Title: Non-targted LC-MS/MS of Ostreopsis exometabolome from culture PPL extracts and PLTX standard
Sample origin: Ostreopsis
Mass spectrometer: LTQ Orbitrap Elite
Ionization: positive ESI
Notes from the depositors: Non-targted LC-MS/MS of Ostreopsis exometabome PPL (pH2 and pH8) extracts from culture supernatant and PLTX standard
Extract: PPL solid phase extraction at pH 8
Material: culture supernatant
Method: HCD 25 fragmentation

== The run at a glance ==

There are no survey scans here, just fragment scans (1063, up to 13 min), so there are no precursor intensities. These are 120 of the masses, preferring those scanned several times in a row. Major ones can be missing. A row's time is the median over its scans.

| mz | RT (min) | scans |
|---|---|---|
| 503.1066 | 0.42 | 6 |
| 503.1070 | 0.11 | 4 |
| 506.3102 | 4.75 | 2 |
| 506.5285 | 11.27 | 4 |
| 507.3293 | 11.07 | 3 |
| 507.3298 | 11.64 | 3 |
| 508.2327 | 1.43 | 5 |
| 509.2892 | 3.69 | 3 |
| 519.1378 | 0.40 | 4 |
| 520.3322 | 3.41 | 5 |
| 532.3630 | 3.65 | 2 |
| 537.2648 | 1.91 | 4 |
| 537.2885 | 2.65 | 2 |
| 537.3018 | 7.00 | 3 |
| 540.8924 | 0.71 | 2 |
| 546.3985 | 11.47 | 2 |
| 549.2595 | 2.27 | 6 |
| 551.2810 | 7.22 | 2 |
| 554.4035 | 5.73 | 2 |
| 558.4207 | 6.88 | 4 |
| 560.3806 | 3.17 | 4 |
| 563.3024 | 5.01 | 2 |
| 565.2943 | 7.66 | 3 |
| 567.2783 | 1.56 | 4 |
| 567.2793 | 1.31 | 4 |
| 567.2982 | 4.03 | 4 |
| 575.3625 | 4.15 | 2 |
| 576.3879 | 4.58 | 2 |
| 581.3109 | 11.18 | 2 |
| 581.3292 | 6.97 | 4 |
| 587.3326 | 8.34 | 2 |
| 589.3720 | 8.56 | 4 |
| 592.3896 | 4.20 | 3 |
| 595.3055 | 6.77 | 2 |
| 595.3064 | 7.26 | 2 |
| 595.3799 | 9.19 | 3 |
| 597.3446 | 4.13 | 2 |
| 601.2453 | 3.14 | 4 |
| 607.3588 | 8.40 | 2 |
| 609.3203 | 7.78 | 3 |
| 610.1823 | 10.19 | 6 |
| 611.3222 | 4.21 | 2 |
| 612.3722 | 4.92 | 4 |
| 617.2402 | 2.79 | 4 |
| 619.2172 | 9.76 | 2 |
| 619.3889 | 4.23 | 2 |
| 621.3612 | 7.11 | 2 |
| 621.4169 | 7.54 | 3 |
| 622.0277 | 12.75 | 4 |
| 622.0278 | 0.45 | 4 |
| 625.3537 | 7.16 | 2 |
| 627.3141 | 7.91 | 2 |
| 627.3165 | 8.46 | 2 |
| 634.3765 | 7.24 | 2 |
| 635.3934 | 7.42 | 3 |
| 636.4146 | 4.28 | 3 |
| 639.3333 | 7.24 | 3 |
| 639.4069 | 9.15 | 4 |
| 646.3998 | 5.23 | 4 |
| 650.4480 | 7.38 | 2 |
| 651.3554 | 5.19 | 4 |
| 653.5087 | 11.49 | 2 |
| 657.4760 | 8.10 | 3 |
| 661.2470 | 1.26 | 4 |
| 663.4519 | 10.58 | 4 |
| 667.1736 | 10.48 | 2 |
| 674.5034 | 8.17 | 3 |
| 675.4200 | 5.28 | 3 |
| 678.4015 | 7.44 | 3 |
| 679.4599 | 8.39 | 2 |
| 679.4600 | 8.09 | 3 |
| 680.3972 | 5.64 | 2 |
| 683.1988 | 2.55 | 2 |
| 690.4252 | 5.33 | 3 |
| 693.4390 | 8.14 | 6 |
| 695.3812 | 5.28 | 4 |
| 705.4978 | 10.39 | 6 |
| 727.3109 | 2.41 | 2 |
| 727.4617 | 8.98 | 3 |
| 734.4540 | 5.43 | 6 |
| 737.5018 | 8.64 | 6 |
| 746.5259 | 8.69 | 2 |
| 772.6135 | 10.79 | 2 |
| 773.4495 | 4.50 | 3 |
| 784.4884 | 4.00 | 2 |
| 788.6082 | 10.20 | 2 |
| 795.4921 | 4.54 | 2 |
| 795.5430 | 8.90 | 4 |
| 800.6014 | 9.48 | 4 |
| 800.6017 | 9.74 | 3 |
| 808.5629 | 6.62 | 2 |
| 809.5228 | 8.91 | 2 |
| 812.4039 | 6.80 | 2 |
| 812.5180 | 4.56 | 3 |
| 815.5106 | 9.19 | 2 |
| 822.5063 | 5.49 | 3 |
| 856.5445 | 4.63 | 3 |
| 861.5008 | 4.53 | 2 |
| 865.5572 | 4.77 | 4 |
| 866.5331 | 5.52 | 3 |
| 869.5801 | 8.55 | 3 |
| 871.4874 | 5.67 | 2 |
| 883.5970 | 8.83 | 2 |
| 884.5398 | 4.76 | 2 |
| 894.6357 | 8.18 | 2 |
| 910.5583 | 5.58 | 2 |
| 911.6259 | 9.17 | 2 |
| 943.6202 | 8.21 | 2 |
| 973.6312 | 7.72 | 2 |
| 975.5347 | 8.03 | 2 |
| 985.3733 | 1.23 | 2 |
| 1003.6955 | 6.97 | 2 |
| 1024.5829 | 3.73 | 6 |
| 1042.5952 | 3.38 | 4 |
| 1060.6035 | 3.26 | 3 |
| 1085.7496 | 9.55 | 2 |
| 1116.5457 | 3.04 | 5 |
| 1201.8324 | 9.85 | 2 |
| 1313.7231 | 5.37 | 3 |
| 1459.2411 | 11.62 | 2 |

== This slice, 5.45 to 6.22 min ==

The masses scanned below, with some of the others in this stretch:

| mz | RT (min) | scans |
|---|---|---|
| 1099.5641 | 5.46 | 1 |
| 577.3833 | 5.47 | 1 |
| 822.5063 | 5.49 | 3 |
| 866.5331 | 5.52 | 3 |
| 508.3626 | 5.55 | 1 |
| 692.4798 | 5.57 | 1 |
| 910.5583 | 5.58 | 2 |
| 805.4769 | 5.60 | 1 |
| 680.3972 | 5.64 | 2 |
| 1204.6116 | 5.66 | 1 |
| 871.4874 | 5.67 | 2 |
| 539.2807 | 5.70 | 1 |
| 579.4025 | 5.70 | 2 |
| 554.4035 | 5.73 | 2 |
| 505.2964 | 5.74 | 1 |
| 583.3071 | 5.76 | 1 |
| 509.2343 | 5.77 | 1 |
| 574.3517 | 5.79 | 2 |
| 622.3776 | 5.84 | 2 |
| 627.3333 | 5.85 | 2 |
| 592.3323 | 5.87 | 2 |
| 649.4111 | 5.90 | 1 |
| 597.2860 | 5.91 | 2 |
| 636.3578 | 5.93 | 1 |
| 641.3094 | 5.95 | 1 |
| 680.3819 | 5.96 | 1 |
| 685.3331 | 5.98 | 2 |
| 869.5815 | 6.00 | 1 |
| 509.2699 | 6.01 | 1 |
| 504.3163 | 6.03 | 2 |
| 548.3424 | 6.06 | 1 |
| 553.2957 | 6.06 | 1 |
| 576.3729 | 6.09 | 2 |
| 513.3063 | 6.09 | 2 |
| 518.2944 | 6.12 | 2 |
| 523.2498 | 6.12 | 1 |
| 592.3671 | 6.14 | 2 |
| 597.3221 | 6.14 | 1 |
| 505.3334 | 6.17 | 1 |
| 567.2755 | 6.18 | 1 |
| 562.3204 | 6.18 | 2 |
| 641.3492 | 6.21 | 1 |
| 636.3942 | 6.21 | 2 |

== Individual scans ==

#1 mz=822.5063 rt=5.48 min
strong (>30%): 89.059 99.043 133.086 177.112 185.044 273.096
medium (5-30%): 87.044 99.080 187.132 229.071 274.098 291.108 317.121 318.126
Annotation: Small ions: 89.059 C4H9O2+, 87.044 C4H7O2+. No formula scored well. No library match.

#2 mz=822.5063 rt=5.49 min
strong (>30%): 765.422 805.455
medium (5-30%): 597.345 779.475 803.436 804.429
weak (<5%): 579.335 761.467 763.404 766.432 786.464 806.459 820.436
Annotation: Ion formula C37H76NO18+; adduct and structure open. This scan alone may not settle the call. Some main peaks are unassigned, so the spectrum may be mixed.

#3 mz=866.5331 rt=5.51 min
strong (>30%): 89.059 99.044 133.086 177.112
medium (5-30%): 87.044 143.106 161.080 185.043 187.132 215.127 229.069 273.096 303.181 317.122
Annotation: C39H80NO19+; most likely C39H76O19 as [M+NH4]+. No structure assigned. This scan alone may not settle the call. (p = 0.77).
Peak formulas, by exact mass:
  317.122 = C14H21O8+
  303.181 = C15H27O6+
  273.096 = C12H17O7+
  229.069 = C10H13O6+
  215.127 = C11H19O4+
  187.132 = C10H19O3+
  185.043 = C8H9O5+
  177.112 = C8H17O4+
  161.080 = C7H13O4+
  143.106 = C8H15O2+
  99.044 = C5H7O2+
  89.059 = C4H9O2+
  87.044 = C4H7O2+

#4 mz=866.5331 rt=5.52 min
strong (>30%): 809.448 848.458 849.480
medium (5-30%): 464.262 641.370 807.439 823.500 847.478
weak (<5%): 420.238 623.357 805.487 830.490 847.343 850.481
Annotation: Ion formula probably C39H80NO19+. This scan alone may not settle the call. Some main peaks are unassigned, so the spectrum may be mixed.

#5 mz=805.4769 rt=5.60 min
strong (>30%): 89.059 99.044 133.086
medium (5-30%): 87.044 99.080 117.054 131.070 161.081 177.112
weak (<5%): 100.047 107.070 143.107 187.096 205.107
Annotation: Ion formula probably C37H73O18+. This ion alone may not settle the call. (p = 0.83).
Peak formulas, by exact mass:
  205.107 = C9H17O5+
  187.096 = C9H15O4+
  177.112 = C8H17O4+
  161.081 = C7H13O4+
  143.107 = C8H15O2+
  131.070 = C6H11O3+
  117.054 = C5H9O3+
  99.080 = C6H11O+
  99.044 = C5H7O2+
  89.059 = C4H9O2+
  87.044 = C4H7O2+

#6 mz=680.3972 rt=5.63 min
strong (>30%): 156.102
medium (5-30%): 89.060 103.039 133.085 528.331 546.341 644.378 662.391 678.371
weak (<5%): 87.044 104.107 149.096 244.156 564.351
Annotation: Ion formula probably C36H58NO11+. (p = 0.61).
Peak formulas, by exact mass:
  662.391 = C36H56NO10+ loss of H2O
  644.378 = C36H54NO9+ loss of 2 H2O
  546.341 = C31H48NO7+
  528.331 = C31H46NO6+
  156.102 = C8H14NO2+
  104.107 = C5H14NO+
  103.039 = C4H7O3+
  89.060 = C4H9O2+

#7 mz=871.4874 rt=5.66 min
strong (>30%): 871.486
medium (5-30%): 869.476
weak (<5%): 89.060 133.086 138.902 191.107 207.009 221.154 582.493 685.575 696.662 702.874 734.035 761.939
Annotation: Ion formula probably C39H76NaO19+. This ion alone may not settle the call.

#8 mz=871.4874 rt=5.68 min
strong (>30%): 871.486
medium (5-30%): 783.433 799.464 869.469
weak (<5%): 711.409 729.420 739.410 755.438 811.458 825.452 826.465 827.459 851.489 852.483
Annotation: C39H76NaO19+; most likely C39H76O19 as [M+Na]+. No structure assigned. This ion alone may not settle the call. (p = 0.76).
Peak formulas, by exact mass:
  871.486 = C39H76NaO19+ precursor
  739.410 = C33H64NaO16+
  729.420 = C32H66NaO16+
  711.409 = C32H64NaO15+

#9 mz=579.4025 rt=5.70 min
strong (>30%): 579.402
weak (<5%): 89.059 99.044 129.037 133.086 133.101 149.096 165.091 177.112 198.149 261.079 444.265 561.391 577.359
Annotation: Probably LPG O-24:2, C30H59O8P, as [M+H]+. (p = 0.81).
Peak formulas, by exact mass:
  579.402 = C30H60O8P+ precursor
  561.391 = C30H58O7P+ loss of H2O
  165.091 = C10H13O2+
  149.096 = C10H13O+
  99.044 = C5H7O2+

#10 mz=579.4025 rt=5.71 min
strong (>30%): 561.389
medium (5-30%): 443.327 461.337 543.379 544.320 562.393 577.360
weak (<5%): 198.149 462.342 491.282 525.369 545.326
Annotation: Probably LPG O-24:2, C30H59O8P, as [M+H]+. This scan alone may not settle the call. (p = 0.76).
Peak formulas, by exact mass:
  561.389 = C30H58O7P+ loss of H2O
  543.379 = C30H56O6P+ loss of 2 H2O
  461.337 = C25H50O5P+
  443.327 = C25H48O4P+

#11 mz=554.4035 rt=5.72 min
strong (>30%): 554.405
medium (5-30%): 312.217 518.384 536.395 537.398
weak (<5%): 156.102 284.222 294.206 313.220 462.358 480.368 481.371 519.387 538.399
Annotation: C31H56NO7+; most likely C31H55NO7 as [M+H]+. No structure assigned. (p = 0.74).
Peak formulas, by exact mass:
  554.405 = C31H56NO7+ precursor
  536.395 = C31H54NO6+ loss of H2O
  518.384 = C31H52NO5+ loss of 2 H2O
  480.368 = C28H50NO5+ loss of C3H6O2
  462.358 = C28H48NO4+ loss of C3H8O3
  312.217 = C17H30NO4+
  294.206 = C17H28NO3+
  284.222 = C16H30NO3+
  156.102 = C8H14NO2+

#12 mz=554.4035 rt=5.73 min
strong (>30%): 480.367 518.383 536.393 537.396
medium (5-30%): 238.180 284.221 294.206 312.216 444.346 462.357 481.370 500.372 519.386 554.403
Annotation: C31H56NO7+; most likely C31H55NO7 as [M+H]+. No structure assigned. (p = 0.73).
Peak formulas, by exact mass:
  554.403 = C31H56NO7+ precursor
  536.393 = C31H54NO6+ loss of H2O
  518.383 = C31H52NO5+ loss of 2 H2O
  500.372 = C31H50NO4+ loss of 3 H2O
  480.367 = C28H50NO5+ loss of C3H6O2
  462.357 = C28H48NO4+ loss of C3H8O3
  444.346 = C28H46NO3+
  312.216 = C17H30NO4+
  294.206 = C17H28NO3+
  284.221 = C16H30NO3+
  238.180 = C14H24NO2+

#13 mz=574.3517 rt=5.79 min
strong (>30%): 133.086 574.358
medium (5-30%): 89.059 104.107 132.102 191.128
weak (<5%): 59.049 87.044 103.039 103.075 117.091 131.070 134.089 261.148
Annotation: Small ions: 132.102 C6H14NO2+, 117.091 C6H13O2+, 104.107 C5H14NO+, 89.059 C4H9O2+, 59.049 C3H7O+. Tentative formulas, best first: C29H53NO8P+ 0.13. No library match.

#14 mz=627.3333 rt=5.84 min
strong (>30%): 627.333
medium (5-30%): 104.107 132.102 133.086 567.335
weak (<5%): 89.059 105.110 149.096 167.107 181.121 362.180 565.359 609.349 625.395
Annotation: Ion formula probably C30H52NaO12+. This ion alone may not settle the call.

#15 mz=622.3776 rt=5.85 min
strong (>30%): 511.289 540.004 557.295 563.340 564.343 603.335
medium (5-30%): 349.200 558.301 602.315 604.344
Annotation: Ion formula probably C30H56NO12+. This scan alone may not settle the call.

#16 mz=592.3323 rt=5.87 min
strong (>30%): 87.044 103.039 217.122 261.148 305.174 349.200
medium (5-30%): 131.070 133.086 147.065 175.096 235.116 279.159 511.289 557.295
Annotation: C28H50NO12+; most likely C28H46O12 as [M+NH4]+. No structure assigned. (p = 0.99).
Peak formulas, by exact mass:
  557.295 = C28H45O11+ loss of H2O + NH3
  511.289 = C27H43O9+
  305.174 = C18H25O4+
  279.159 = C16H23O4+
  261.148 = C16H21O3+
  217.122 = C14H17O2+
  175.096 = C8H15O4+
  147.065 = C6H11O4+
  131.070 = C6H11O3+
  103.039 = C4H7O3+
  87.044 = C4H7O2+

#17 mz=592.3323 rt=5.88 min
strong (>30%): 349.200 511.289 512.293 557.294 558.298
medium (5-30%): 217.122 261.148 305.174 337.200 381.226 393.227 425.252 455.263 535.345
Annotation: C28H50NO12+; most likely C28H46O12 as [M+NH4]+. No structure assigned. This scan alone may not settle the call. (p = 0.93).
Peak formulas, by exact mass:
  557.294 = C28H45O11+ loss of H2O + NH3
  511.289 = C27H43O9+
  455.263 = C24H39O8+
  425.252 = C23H37O7+
  381.226 = C21H33O6+
  337.200 = C19H29O5+
  305.174 = C18H25O4+
  261.148 = C16H21O3+
  217.122 = C14H17O2+

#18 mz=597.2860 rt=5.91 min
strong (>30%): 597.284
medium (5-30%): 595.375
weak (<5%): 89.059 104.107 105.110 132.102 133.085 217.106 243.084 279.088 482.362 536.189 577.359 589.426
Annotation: Elutes with scan 16, and the two masses fit one molecule, C28H46O12, as [M+NH4]+ there and [M+Na]+ here. So this ion is probably C28H46NaO12+.

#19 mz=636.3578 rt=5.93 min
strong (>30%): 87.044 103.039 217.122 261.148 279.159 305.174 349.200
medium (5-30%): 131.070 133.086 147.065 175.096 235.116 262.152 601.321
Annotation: C30H54NO13+; most likely C30H50O13 as [M+NH4]+. No structure assigned. (p = 0.98).
Peak formulas, by exact mass:
  601.321 = C30H49O12+ loss of H2O + NH3
  349.200 = C20H29O5+
  305.174 = C18H25O4+
  279.159 = C16H23O4+
  261.148 = C16H21O3+
  235.116 = C10H19O6+
  217.122 = C14H17O2+
  175.096 = C8H15O4+
  147.065 = C6H11O4+
  131.070 = C6H11O3+
  103.039 = C4H7O3+
  87.044 = C4H7O2+

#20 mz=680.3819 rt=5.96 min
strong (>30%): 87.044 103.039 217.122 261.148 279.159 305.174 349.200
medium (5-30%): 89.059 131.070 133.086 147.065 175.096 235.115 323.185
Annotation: C32H58NO14+; most likely C32H54O14 as [M+NH4]+. No structure assigned. (p = 0.97).
Peak formulas, by exact mass:
  349.200 = C20H29O5+
  323.185 = C18H27O5+
  305.174 = C18H25O4+
  279.159 = C16H23O4+
  261.148 = C16H21O3+
  217.122 = C14H17O2+
  175.096 = C8H15O4+
  147.065 = C6H11O4+
  131.070 = C6H11O3+
  103.039 = C4H7O3+
  89.059 = C4H9O2+
  87.044 = C4H7O2+

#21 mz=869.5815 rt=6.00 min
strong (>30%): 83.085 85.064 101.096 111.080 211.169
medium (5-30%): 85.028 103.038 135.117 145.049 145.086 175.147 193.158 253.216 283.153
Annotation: Small ions: 145.086 C7H13O3+, 135.117 C10H15+, 103.038 C4H7O3+, 85.028 C4H5O2+, 83.085 C6H11+. No formula scored well. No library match.

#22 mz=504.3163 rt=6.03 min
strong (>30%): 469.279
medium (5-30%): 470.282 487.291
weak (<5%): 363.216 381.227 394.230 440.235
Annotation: C25H46NO9+; most likely C25H42O9 as [M+NH4]+. No structure assigned. (p = 0.86).
Peak formulas, by exact mass:
  487.291 = C25H43O9+ loss of NH3
  469.279 = C25H41O8+ loss of H2O + NH3

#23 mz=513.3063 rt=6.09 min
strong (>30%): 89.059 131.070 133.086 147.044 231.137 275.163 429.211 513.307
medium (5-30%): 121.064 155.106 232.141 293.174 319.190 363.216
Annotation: Ion formula probably C27H45O9+. (p = 0.56).
Peak formulas, by exact mass:
  513.307 = C27H45O9+ precursor
  429.211 = C21H33O9+ loss of C6H12
  363.216 = C21H31O5+
  319.190 = C19H27O4+
  293.174 = C17H25O4+
  275.163 = C17H23O3+
  231.137 = C15H19O2+
  155.106 = C9H15O2+
  147.044 = C9H7O2+
  131.070 = C6H11O3+
  121.064 = C8H9O+
  89.059 = C4H9O2+

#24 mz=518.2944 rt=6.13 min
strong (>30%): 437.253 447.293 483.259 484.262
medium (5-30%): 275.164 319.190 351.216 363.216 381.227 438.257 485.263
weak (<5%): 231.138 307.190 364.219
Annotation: C25H44NO10+; most likely C25H40O10 as [M+NH4]+. No structure assigned. This scan alone may not settle the call. (p = 0.83).
Peak formulas, by exact mass:
  483.259 = C25H39O9+ loss of H2O + NH3
  447.293 = C23H43O8+ loss of C2HNO2
  437.253 = C24H37O7+
  381.227 = C21H33O6+
  351.216 = C20H31O5+
  307.190 = C18H27O4+
  275.164 = C17H23O3+
  231.138 = C15H19O2+

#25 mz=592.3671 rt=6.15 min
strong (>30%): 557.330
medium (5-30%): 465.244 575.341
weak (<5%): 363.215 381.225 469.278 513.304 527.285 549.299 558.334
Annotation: C29H54NO11+; most likely C29H50O11 as [M+NH4]+. No structure assigned. This scan alone may not settle the call. (p = 0.77).
Peak formulas, by exact mass:
  575.341 = C29H51O11+ loss of NH3
  557.330 = C29H49O10+ loss of H2O + NH3

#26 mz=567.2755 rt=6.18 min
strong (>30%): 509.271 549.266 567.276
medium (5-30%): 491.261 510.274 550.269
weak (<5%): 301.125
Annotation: C27H44NaO11+; most likely C27H44O11 as [M+Na]+. No structure assigned. (p = 0.94). Likely class: Steroids and steroid derivatives.
Possible structures for C27H44O11 [M+Na]+ (probability):
  CC12CCC(C3(O)OC(C(=O)O)C(O)C(O)C3O)CC1CCC1C2C(O)CC2(C)C1CCC2(O)C(O)CO (0.10)
  other (0.90)
Peak formulas, by exact mass:
  567.276 = C27H44NaO11+ precursor
  549.266 = C27H42NaO10+ loss of H2O
  509.271 = C25H42NaO9+ loss of C2H2O2

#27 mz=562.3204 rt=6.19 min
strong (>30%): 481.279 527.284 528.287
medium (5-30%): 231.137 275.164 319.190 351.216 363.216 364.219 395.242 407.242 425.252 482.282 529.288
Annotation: Appears at about the same time as scan 26, and together they fit one molecule, C27H44O11, as [M+Na]+ there and [M+NH4]+ here. The ion is then C27H48NO11+.
Peak formulas, by exact mass:
  527.284 = C27H43O10+ loss of H2O + NH3
  481.279 = C26H41O8+
  425.252 = C23H37O7+
  395.242 = C22H35O6+
  351.216 = C20H31O5+
  275.164 = C17H23O3+
  231.137 = C15H19O2+

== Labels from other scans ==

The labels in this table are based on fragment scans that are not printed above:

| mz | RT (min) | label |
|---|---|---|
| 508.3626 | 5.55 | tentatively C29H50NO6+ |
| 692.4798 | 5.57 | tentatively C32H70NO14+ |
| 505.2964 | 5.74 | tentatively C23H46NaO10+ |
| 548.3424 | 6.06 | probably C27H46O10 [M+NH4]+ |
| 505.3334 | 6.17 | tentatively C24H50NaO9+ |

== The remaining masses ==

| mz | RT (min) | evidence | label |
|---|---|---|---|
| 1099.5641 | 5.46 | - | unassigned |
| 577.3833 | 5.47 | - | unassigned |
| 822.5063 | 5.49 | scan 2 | probably C37H76NO18+ (the spectrum may be mixed), in a PEG-type series, so probably a contaminant |
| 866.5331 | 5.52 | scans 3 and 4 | probably C39H76O19 [M+NH4]+, in a PEG-type series, so probably a contaminant |
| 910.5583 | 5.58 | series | probably an ethoxylated polymer, one of a series 44.026 Da apart in neutral mass |
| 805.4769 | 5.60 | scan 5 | tentatively C37H73O18+ |
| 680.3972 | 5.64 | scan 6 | tentatively C36H58NO11+ |
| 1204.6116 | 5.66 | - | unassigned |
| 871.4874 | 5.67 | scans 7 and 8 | probably C39H76O19 [M+Na]+ |
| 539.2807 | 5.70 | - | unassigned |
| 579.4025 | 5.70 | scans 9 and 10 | likely LPG O-24:2, C30H59O8P [M+H]+ |
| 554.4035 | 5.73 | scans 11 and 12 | probably C31H55NO7 [M+H]+ |
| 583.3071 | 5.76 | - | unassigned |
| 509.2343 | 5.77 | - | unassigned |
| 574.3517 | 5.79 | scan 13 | unassigned |
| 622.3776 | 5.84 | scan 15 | tentatively C30H56NO12+ |
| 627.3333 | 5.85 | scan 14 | tentatively C30H52NaO12+ |
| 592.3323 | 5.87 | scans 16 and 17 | probably C28H46O12 [M+NH4]+ |
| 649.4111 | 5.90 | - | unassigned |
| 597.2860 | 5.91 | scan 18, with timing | probably [M+Na]+ of the molecule that gives 592.3323 (C28H46O12) |
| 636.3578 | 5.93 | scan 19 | probably C30H50O13 [M+NH4]+ |
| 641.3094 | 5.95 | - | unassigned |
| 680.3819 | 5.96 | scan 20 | probably C32H54O14 [M+NH4]+ |
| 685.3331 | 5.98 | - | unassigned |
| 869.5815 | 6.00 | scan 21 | unassigned |
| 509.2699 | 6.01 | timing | probably [M+Na]+ of the molecule that gives 504.3163 (C25H42O9) |
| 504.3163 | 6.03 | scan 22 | probably C25H42O9 [M+NH4]+ |
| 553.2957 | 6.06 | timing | probably [M+Na]+ of the molecule that gives 548.3424 (C27H46O10) |
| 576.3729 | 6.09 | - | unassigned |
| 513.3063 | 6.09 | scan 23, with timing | probably [M+H-H2O]+ of the molecule that gives 548.3424 (C27H46O10) |
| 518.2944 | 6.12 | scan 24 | probably C25H40O10 [M+NH4]+, in a PEG-type series, so probably a contaminant |
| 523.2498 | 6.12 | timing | probably [M+Na]+ of the molecule that gives 518.2944 (C25H40O10), in a PEG-type series, so probably a contaminant |
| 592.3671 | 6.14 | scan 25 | probably C29H50O11 [M+NH4]+ |
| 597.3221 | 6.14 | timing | probably [M+Na]+ of the molecule that gives 592.3671 (C29H50O11) |
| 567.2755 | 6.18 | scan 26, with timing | probably [M+Na]+ of the molecule that gives 562.3204 (C27H44O11), in a PEG-type series, so probably a contaminant |
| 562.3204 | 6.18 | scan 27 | probably C27H44O11 [M+NH4]+, in a PEG-type series, so probably a contaminant |
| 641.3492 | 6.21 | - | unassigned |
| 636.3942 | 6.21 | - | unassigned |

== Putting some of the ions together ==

- At 5.87 min, 2 masses probably come from one molecule, C28H46O12: 592.3323 [M+NH4]+ and 597.2860 [M+Na]+.
- At 6.03 min, 2 masses probably come from one molecule, C25H42O9: 504.3163 [M+NH4]+ and 509.2699 [M+Na]+.
- At 6.06 min, 3 masses probably come from one molecule, C27H46O10: 548.3424 [M+NH4]+, 553.2957 [M+Na]+ and 513.3063 [M+H-H2O]+.
- At 6.12 min, 2 masses probably come from one molecule, C25H40O10, in a PEG-type series, so probably a contaminant: 518.2944 [M+NH4]+ and 523.2498 [M+Na]+.
- At 6.14 min, 2 masses probably come from one molecule, C29H50O11: 592.3671 [M+NH4]+ and 597.3221 [M+Na]+.
- At 6.18 min, 2 masses probably come from one molecule, C27H44O11, in a PEG-type series, so probably a contaminant: 562.3204 [M+NH4]+ and 567.2755 [M+Na]+.